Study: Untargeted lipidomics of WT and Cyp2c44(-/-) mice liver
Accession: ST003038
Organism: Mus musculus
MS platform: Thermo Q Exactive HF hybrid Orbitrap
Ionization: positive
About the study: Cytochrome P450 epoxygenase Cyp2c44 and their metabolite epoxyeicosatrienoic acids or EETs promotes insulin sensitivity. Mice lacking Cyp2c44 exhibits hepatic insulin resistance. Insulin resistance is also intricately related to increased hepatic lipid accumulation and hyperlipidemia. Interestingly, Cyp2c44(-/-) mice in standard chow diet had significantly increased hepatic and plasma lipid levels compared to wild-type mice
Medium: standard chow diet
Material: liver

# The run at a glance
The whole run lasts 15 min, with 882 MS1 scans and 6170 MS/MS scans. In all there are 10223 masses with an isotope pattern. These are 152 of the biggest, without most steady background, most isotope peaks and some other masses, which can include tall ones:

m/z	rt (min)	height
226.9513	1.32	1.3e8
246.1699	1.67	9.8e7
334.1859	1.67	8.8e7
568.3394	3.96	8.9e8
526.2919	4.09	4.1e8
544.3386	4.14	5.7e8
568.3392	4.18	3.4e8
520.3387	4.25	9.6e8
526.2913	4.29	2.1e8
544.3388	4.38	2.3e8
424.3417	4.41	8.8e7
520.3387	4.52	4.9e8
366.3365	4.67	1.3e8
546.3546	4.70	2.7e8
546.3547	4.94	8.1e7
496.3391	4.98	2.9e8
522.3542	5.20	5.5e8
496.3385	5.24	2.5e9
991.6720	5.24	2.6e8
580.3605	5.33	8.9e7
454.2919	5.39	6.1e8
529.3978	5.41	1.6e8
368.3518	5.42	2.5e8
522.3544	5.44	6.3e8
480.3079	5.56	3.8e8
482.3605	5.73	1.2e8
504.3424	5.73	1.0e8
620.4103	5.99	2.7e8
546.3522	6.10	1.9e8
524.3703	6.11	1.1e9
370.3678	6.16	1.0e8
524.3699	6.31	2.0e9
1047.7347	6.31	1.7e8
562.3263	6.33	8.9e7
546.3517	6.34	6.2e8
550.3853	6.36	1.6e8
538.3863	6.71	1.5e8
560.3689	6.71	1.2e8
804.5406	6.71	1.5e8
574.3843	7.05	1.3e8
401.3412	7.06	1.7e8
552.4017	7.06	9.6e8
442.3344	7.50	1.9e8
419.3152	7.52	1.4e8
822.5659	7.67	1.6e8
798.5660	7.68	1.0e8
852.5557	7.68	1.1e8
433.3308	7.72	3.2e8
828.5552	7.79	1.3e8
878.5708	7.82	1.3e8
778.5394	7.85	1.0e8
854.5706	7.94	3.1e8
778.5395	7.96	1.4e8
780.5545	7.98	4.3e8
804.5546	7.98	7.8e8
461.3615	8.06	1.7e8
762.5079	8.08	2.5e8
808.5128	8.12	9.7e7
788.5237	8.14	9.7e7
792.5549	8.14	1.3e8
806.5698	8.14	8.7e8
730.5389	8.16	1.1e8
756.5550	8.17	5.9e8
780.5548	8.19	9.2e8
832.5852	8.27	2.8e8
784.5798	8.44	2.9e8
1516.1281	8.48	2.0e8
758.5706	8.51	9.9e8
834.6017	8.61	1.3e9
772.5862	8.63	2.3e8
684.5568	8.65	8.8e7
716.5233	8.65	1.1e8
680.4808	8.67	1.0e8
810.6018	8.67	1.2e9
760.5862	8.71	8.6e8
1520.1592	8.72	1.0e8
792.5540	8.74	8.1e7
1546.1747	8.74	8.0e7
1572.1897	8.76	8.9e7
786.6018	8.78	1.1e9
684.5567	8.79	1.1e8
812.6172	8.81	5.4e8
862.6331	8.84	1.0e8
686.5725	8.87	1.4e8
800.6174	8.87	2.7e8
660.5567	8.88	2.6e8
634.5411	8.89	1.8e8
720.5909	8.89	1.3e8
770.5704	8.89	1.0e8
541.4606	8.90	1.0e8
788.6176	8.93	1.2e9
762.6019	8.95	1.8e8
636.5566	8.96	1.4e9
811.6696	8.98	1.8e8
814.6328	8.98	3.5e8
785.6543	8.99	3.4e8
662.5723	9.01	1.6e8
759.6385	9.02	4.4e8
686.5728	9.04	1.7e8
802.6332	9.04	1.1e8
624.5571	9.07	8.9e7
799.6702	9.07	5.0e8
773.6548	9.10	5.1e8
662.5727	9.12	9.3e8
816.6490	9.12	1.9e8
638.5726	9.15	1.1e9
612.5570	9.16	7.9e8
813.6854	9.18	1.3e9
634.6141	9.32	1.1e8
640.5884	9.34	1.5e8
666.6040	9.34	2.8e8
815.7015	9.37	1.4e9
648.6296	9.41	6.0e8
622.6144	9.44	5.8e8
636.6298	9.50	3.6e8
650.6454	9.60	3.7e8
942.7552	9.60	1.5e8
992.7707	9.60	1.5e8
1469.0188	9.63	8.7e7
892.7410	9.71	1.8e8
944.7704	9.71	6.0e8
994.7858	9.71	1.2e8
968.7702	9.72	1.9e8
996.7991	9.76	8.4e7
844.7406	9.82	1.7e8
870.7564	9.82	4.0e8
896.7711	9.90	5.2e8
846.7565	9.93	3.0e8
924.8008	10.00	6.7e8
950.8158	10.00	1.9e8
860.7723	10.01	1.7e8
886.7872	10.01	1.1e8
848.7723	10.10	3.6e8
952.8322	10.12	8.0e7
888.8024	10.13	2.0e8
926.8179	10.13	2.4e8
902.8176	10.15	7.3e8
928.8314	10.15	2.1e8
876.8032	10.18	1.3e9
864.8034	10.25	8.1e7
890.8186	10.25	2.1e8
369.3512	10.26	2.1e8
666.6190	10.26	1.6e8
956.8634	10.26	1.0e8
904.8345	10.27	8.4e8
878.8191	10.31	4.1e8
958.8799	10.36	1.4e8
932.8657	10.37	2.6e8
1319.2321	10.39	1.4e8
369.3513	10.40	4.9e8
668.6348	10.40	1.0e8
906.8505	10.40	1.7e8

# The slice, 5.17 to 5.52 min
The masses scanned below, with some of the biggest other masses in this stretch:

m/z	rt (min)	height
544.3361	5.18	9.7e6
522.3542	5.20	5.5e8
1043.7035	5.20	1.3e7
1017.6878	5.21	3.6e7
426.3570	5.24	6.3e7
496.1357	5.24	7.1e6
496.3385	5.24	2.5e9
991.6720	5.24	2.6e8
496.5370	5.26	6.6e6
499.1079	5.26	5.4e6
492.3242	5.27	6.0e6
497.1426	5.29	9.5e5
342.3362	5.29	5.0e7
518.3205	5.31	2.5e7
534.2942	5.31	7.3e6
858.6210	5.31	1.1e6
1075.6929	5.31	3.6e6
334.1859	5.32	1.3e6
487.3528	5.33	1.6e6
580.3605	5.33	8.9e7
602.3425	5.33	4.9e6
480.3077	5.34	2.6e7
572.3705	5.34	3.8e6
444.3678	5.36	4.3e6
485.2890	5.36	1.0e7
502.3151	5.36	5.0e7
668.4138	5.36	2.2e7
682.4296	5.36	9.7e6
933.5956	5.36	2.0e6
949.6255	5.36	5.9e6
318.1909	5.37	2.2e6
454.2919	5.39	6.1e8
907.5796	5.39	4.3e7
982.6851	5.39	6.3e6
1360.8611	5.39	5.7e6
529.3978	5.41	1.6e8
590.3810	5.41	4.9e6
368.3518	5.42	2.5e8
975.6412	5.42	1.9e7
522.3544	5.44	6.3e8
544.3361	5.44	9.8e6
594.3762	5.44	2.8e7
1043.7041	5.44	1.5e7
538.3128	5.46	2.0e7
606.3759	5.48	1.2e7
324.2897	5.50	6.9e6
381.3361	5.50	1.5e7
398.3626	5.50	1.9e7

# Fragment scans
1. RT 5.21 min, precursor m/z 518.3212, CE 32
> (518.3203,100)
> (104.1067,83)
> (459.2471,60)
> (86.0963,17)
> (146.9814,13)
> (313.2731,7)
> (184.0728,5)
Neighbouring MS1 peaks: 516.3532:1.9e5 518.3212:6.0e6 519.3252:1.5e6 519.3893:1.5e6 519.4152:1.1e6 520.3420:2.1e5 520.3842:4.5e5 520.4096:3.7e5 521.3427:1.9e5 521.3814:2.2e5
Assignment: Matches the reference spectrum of LPC 16:0: C24H50NO7P, ion [M+Na]+. Branching and the place of the chain on the backbone are not determined. Class: lysophosphatidylcholine.
Fragment ions: 86.0963 C5H12N+; 104.1067 C5H14NO+; 146.9814 C2H5NaO4P+; 313.2731 C19H37O3+; 459.2471 C21H41NaO7P+; 518.3203 precursor

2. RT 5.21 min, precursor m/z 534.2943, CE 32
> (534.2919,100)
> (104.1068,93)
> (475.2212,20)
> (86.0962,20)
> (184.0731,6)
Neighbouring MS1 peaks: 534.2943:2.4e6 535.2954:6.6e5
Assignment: Appears at about the same time as scan 1, and the two masses fit one molecule, C24H50NO7P, as [M+Na]+ there and [M+K]+ here. Probably LPC 16:0, C24H50NO7P, as [M+K]+. (p = 0.82).
Fragment ions: 86.0962 C5H12N+; 104.1068 C5H14NO+; 475.2212 C21H41KO7P+; 534.2919 precursor

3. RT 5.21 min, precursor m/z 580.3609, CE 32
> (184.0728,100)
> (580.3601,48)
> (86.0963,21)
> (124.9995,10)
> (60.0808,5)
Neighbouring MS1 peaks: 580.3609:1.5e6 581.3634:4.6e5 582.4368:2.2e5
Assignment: Likely formula C28H54NO9P ([M+H]+, ion C28H55NO9P+). (p = 0.79). Likely class: Glycerophospholipids.
Fragment ions: 60.0808 C3H10N+; 86.0963 C5H12N+; 124.9995 C2H6O4P+; 184.0728 C5H15NO4P+; 580.3601 precursor

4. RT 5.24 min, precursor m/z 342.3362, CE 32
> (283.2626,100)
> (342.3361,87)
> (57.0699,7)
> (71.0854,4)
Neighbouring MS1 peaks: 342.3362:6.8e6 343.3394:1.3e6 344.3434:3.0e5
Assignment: [M]+ of C21H44NO2; probably hexadecanoylcholine, CCCCCCCCCCCCCCCC(=O)OCC[N+](C)(C)C or a near isomer. (p = 0.71). Likely class: Organonitrogen compounds.
Fragment ions: 57.0699 C4H9+; 71.0854 C5H11+; 283.2626 C18H35O2+; 342.3361 precursor

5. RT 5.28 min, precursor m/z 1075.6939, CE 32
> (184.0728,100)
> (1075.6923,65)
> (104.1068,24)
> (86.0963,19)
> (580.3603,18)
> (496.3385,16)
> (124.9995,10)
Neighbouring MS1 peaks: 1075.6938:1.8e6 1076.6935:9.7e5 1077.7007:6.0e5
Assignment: Small ions: 104.1068 C5H14NO+, 86.0963 C5H12N+. Commonly read as 104.1068 (choline), though other structures fit. No confident formula. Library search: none.

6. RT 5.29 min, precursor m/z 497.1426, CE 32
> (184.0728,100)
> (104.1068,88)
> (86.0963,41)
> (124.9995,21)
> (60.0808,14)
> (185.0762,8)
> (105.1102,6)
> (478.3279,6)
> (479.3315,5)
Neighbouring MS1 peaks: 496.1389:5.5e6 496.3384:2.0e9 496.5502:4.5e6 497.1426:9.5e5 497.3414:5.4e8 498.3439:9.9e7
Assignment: Small ions: 104.1068 C5H14NO+, 86.0963 C5H12N+, 60.0808 C3H10N+. Commonly read as 104.1068 (choline), though other structures fit. No confident formula. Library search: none. The spectrum may be mixed.

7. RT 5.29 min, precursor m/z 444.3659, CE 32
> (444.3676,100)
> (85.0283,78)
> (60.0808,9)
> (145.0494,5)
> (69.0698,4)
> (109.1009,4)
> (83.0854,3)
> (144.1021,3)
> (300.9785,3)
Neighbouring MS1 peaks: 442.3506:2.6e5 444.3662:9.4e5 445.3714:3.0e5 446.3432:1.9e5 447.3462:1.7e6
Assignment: A weak lead: CAR 18:0;O, C25H49NO5, [M+H]+. (p = 0.60).
Fragment ions: 60.0808 C3H10N+; 69.0698 C5H9+; 83.0854 C6H11+; 85.0283 C4H5O2+; 109.1009 C8H13+; 144.1021 C7H14NO2+; 145.0494 C6H9O4+; 444.3676 precursor

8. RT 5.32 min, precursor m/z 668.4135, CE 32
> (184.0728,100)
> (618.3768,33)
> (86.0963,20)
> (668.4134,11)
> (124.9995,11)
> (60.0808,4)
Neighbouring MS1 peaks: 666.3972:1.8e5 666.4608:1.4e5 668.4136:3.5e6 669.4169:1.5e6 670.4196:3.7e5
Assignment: Best ion formula, uncertain: C32H63NO11P+. This ion alone may not settle the call. (p = 0.54).
Fragment ions: 60.0808 C3H10N+; 86.0963 C5H12N+; 124.9995 C2H6O4P+; 184.0728 C5H15NO4P+; 618.3768 C31H57NO9P+; 668.4134 precursor

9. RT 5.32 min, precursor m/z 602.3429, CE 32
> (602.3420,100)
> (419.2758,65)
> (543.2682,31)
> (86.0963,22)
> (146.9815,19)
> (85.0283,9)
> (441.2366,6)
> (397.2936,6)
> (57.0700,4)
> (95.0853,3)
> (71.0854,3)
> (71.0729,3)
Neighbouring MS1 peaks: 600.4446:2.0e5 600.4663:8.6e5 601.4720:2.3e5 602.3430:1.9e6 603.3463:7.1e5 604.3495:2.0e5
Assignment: Elutes with scan 3, and the two masses fit one molecule, C28H54NO9P, as [M+H]+ there and [M+Na]+ here. A weak lead: PC 20:1;O, C28H54NO9P, [M+Na]+. (p = 0.68).
Fragment ions: 57.0700 C4H9+; 71.0854 C5H11+; 85.0283 C4H5O2+; 86.0963 C5H12N+; 95.0853 C7H11+; 146.9815 C2H5NaO4P+; 441.2366 C21H39NaO6P+; 543.2682 C25H45NaO9P+; 602.3420 precursor

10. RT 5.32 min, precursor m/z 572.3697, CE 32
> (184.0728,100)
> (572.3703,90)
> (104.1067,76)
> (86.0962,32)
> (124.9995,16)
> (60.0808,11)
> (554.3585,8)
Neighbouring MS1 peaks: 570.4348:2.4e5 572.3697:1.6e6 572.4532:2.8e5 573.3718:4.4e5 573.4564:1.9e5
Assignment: Level 3: LPC 22:4 | C30H54NO7P | [M+H]+.
Fragment ions: 60.0808 C3H10N+; 86.0962 C5H12N+; 104.1067 C5H14NO+; 124.9995 C2H6O4P+; 184.0728 C5H15NO4P+; 554.3585 C30H53NO6P+; 572.3703 precursor

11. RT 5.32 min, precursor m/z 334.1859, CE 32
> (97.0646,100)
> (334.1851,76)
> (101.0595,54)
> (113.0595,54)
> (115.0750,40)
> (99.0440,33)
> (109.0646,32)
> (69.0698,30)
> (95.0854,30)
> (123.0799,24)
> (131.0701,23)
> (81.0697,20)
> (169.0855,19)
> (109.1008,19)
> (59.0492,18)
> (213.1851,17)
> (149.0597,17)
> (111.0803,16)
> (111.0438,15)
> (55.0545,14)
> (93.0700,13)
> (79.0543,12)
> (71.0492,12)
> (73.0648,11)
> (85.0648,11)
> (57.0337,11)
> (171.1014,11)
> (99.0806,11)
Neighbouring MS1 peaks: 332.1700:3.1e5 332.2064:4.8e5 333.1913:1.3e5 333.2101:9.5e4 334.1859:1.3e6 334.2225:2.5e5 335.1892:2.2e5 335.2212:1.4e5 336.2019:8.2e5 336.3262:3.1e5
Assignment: Likely formula C15H24O7 ([M+NH4]+, ion C15H28NO7+). (p = 0.90).
Fragment ions: 55.0545 C4H7+; 57.0337 C3H5O+; 59.0492 C3H7O+; 69.0698 C5H9+; 71.0492 C4H7O+; 73.0648 C4H9O+; 79.0543 C6H7+; 81.0697 C6H9+; 85.0648 C5H9O+; 93.0700 C7H9+; 95.0854 C7H11+; 97.0646 C6H9O+; 99.0440 C5H7O2+; 99.0806 C6H11O+; 101.0595 C5H9O2+; 109.0646 C7H9O+; 109.1008 C8H13+; 111.0438 C6H7O2+; 111.0803 C7H11O+; 113.0595 C6H9O2+; 115.0750 C6H11O2+; 131.0701 C6H11O3+; 149.0597 C9H9O2+; 169.0855 C9H13O3+; 171.1014 C9H15O3+; 213.1851 C13H25O2+; 334.1851 precursor

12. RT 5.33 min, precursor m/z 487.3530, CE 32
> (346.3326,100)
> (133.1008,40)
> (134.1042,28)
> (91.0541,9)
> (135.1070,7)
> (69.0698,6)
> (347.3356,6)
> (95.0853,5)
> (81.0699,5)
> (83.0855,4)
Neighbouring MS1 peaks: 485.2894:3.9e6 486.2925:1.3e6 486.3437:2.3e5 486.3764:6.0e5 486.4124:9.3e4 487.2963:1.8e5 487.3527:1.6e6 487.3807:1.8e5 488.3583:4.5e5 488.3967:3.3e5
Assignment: Precursor loses C2H8NO4P to 346.3326. Small ions: 133.1008 C10H13+, 95.0853 C7H11+, 91.0541 C7H7+, 69.0698 C5H9+. Formula candidates: C29H47N2O4+, score 0.34. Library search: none.

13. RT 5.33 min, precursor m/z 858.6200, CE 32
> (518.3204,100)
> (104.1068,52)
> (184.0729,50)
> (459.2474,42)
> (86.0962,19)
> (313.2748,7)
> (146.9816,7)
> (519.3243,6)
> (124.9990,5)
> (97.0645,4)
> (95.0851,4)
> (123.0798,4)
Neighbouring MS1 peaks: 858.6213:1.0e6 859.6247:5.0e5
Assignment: Small ions: 104.1068 C5H14NO+, 86.0962 C5H12N+. Commonly read as 104.1068 (choline), though other structures fit. No confident formula. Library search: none.

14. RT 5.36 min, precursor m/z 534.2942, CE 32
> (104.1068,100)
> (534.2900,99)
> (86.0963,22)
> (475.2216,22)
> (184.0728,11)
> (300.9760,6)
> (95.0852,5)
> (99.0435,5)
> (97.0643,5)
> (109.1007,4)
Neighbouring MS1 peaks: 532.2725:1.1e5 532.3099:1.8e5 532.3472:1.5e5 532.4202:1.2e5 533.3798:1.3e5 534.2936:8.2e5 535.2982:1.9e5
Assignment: Elutes with scan 1, and together they fit one molecule, C24H50NO7P, as [M+Na]+ there and [M+K]+ here. From this scan alone: Precursor loses C3H9N to 475.2216. Small ions: 104.1068 C5H14NO+, 95.0852 C7H11+, 86.0963 C5H12N+. Commonly read as 104.1068 (choline), though other structures fit. No confident formula. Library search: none.

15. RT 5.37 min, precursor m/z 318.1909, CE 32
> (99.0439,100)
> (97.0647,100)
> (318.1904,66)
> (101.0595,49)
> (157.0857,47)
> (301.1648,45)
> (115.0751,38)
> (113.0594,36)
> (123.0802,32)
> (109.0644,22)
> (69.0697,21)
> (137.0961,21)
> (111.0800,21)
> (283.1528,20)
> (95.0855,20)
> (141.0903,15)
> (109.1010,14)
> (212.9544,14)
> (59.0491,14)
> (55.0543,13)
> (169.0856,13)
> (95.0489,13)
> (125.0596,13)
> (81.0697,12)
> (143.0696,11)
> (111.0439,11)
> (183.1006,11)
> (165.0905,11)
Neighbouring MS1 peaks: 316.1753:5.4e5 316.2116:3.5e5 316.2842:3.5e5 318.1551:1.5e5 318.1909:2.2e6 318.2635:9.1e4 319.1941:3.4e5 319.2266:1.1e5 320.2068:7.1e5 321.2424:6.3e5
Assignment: Ion formula C15H28NO6+; adduct and structure open. (p = 0.98).
Fragment ions: 55.0543 C4H7+; 59.0491 C3H7O+; 69.0697 C5H9+; 81.0697 C6H9+; 95.0489 C6H7O+; 95.0855 C7H11+; 97.0647 C6H9O+; 99.0439 C5H7O2+; 101.0595 C5H9O2+; 109.0644 C7H9O+; 109.1010 C8H13+; 111.0439 C6H7O2+; 111.0800 C7H11O+; 113.0594 C6H9O2+; 115.0751 C6H11O2+; 125.0596 C7H9O2+; 137.0961 C9H13O+; 141.0903 C8H13O2+; 143.0696 C7H11O3+; 157.0857 C8H13O3+; 165.0905 C10H13O2+; 169.0856 C9H13O3+; 183.1006 C10H15O3+; 283.1528 C15H23O5+; 301.1648 C15H25O6+; 318.1904 precursor

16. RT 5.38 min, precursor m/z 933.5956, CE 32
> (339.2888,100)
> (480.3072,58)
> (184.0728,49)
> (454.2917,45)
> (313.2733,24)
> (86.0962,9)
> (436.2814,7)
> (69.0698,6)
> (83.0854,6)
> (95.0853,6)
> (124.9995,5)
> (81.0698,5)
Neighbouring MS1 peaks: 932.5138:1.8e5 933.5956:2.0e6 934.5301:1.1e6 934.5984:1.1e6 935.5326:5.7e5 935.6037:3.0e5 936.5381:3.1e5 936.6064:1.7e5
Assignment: Small ions: 95.0853 C7H11+, 86.0962 C5H12N+, 83.0854 C6H11+, 81.0698 C6H9+, 69.0698 C5H9+. No confident formula. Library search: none.

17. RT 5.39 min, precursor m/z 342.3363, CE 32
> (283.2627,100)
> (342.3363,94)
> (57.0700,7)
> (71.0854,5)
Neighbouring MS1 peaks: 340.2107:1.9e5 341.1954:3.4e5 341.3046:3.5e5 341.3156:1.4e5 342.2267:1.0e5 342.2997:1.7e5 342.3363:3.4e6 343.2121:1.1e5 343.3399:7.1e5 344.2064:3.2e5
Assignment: [M]+ of C21H44NO2; probably hexadecanoylcholine, CCCCCCCCCCCCCCCC(=O)OCC[N+](C)(C)C or a near isomer. (p = 0.71). Likely class: Organonitrogen compounds.
Fragment ions: 57.0700 C4H9+; 71.0854 C5H11+; 283.2627 C18H35O2+; 342.3363 precursor

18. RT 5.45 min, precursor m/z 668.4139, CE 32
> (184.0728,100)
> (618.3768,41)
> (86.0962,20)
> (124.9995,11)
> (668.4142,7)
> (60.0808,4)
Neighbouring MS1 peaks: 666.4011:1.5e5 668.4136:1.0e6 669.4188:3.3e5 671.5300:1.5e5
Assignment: Formula candidates: C32H63NO11P+, score 0.51. The first would be C32H62NO11P as [M+H]+. Under C32H63NO11P+: peaks explained: 618.3768 C31H57NO9P+, 184.0728 C5H15NO4P+, 124.9995 C2H6O4P+, 86.0962 C5H12N+, 60.0808 C3H10N+. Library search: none.

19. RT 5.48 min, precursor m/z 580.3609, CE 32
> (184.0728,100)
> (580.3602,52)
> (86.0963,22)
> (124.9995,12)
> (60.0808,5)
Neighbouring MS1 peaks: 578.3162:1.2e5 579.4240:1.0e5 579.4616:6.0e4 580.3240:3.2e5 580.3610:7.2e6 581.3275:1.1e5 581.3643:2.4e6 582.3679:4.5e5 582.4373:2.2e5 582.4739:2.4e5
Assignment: Elutes with scan 9, and together they fit one molecule, C28H54NO9P, as [M+Na]+ there and [M+H]+ here. The ion is then C28H55NO9P+.
Fragment ions: 60.0808 C3H10N+; 86.0963 C5H12N+; 124.9995 C2H6O4P+; 184.0728 C5H15NO4P+; 580.3602 precursor

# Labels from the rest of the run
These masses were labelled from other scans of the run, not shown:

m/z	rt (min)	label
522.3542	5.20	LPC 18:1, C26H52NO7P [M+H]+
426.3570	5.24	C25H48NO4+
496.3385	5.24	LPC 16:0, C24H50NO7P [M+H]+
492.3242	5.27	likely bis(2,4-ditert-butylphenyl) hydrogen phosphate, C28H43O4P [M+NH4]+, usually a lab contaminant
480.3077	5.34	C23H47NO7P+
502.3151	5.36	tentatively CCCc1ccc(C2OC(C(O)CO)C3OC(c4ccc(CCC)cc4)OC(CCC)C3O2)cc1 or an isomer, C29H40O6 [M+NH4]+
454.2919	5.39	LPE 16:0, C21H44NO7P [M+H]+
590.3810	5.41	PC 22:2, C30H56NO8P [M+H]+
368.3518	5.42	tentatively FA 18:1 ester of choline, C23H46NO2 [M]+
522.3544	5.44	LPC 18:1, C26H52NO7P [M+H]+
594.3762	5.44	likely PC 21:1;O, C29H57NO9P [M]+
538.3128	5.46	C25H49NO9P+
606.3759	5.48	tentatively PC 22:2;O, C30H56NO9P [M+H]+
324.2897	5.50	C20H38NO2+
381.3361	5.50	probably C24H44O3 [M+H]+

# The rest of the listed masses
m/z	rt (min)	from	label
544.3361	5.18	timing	probably [M+Na]+ of the molecule that gives 522.3542 (LPC 18:1)
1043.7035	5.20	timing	probably [2M+H]+ of the molecule that gives 522.3542 (LPC 18:1)
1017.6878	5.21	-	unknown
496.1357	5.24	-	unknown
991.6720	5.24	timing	probably [2M+H]+ of the molecule that gives 496.3385 (LPC 16:0)
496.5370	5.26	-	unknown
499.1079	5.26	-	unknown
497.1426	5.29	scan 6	unknown
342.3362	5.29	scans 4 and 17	likely hexadecanoylcholine or an isomer, C21H44NO2 [M]+
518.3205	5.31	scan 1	putatively LPC 16:0, C24H50NO7P [M+Na]+
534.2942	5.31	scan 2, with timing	probably [M+K]+ of the molecule that gives 518.3205 (putatively LPC 16:0)
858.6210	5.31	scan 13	unknown
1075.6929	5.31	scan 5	unknown
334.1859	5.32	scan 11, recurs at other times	probably C15H24O7 [M+NH4]+ (perhaps background, or a peak's tail)
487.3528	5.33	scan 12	unknown
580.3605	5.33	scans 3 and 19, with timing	probably [M+H]+ of the molecule that gives 602.3425 (tentatively PC 20:1;O)
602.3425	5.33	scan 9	tentatively PC 20:1;O, C28H54NO9P [M+Na]+
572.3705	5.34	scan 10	LPC 22:4, C30H54NO7P [M+H]+
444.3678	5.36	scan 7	tentatively CAR 18:0;O, C25H49NO5 [M+H]+
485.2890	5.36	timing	probably [M+H]+ of the molecule that gives 502.3151 (C29H40O6)
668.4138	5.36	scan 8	tentatively C32H63NO11P+
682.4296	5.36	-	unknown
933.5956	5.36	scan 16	unknown
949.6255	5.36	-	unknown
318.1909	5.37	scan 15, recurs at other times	C15H28NO6+ (perhaps background, or a peak's tail)
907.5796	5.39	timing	probably [2M+H]+ of the molecule that gives 454.2919 (LPE 16:0)
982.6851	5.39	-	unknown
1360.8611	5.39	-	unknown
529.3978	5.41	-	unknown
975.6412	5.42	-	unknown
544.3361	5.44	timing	probably [M+Na]+ of the molecule that gives 522.3544 (LPC 18:1)
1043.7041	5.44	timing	probably [2M+H]+ of the molecule that gives 522.3544 (LPC 18:1)
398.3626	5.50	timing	probably [M+NH4]+ of the molecule that gives 381.3361 (C24H44O3)

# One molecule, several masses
- At 5.20 min, 3 masses probably come from one molecule, LPC 18:1 (C26H52NO7P): 522.3542 [M+H]+, 544.3361 [M+Na]+ and 1043.7035 [2M+H]+.
- At 5.24 min, 2 masses probably come from one molecule, LPC 16:0 (C24H50NO7P): 496.3385 [M+H]+ and 991.6720 [2M+H]+.
- At 5.31 min, 2 masses probably come from one molecule, putatively LPC 16:0 (C24H50NO7P): 518.3205 [M+Na]+ and 534.2942 [M+K]+.
- At 5.33 min, 2 masses probably come from one molecule, tentatively PC 20:1;O (C28H54NO9P): 602.3425 [M+Na]+ and 580.3605 [M+H]+.
- At 5.36 min, 2 masses probably come from one molecule, tentatively CCCc1ccc(C2OC(C(O)CO)C3OC(c4ccc(CCC)cc4)OC(CCC)C3O2)cc1 or an isomer (C29H40O6): 502.3151 [M+NH4]+ and 485.2890 [M+H]+.
- At 5.39 min, 2 masses probably come from one molecule, LPE 16:0 (C21H44NO7P): 454.2919 [M+H]+ and 907.5796 [2M+H]+.
- At 5.44 min, 3 masses probably come from one molecule, LPC 18:1 (C26H52NO7P): 522.3544 [M+H]+, 544.3361 [M+Na]+ and 1043.7041 [2M+H]+.
- At 5.50 min, 2 masses probably come from one molecule, C24H44O3: 381.3361 [M+H]+ and 398.3626 [M+NH4]+.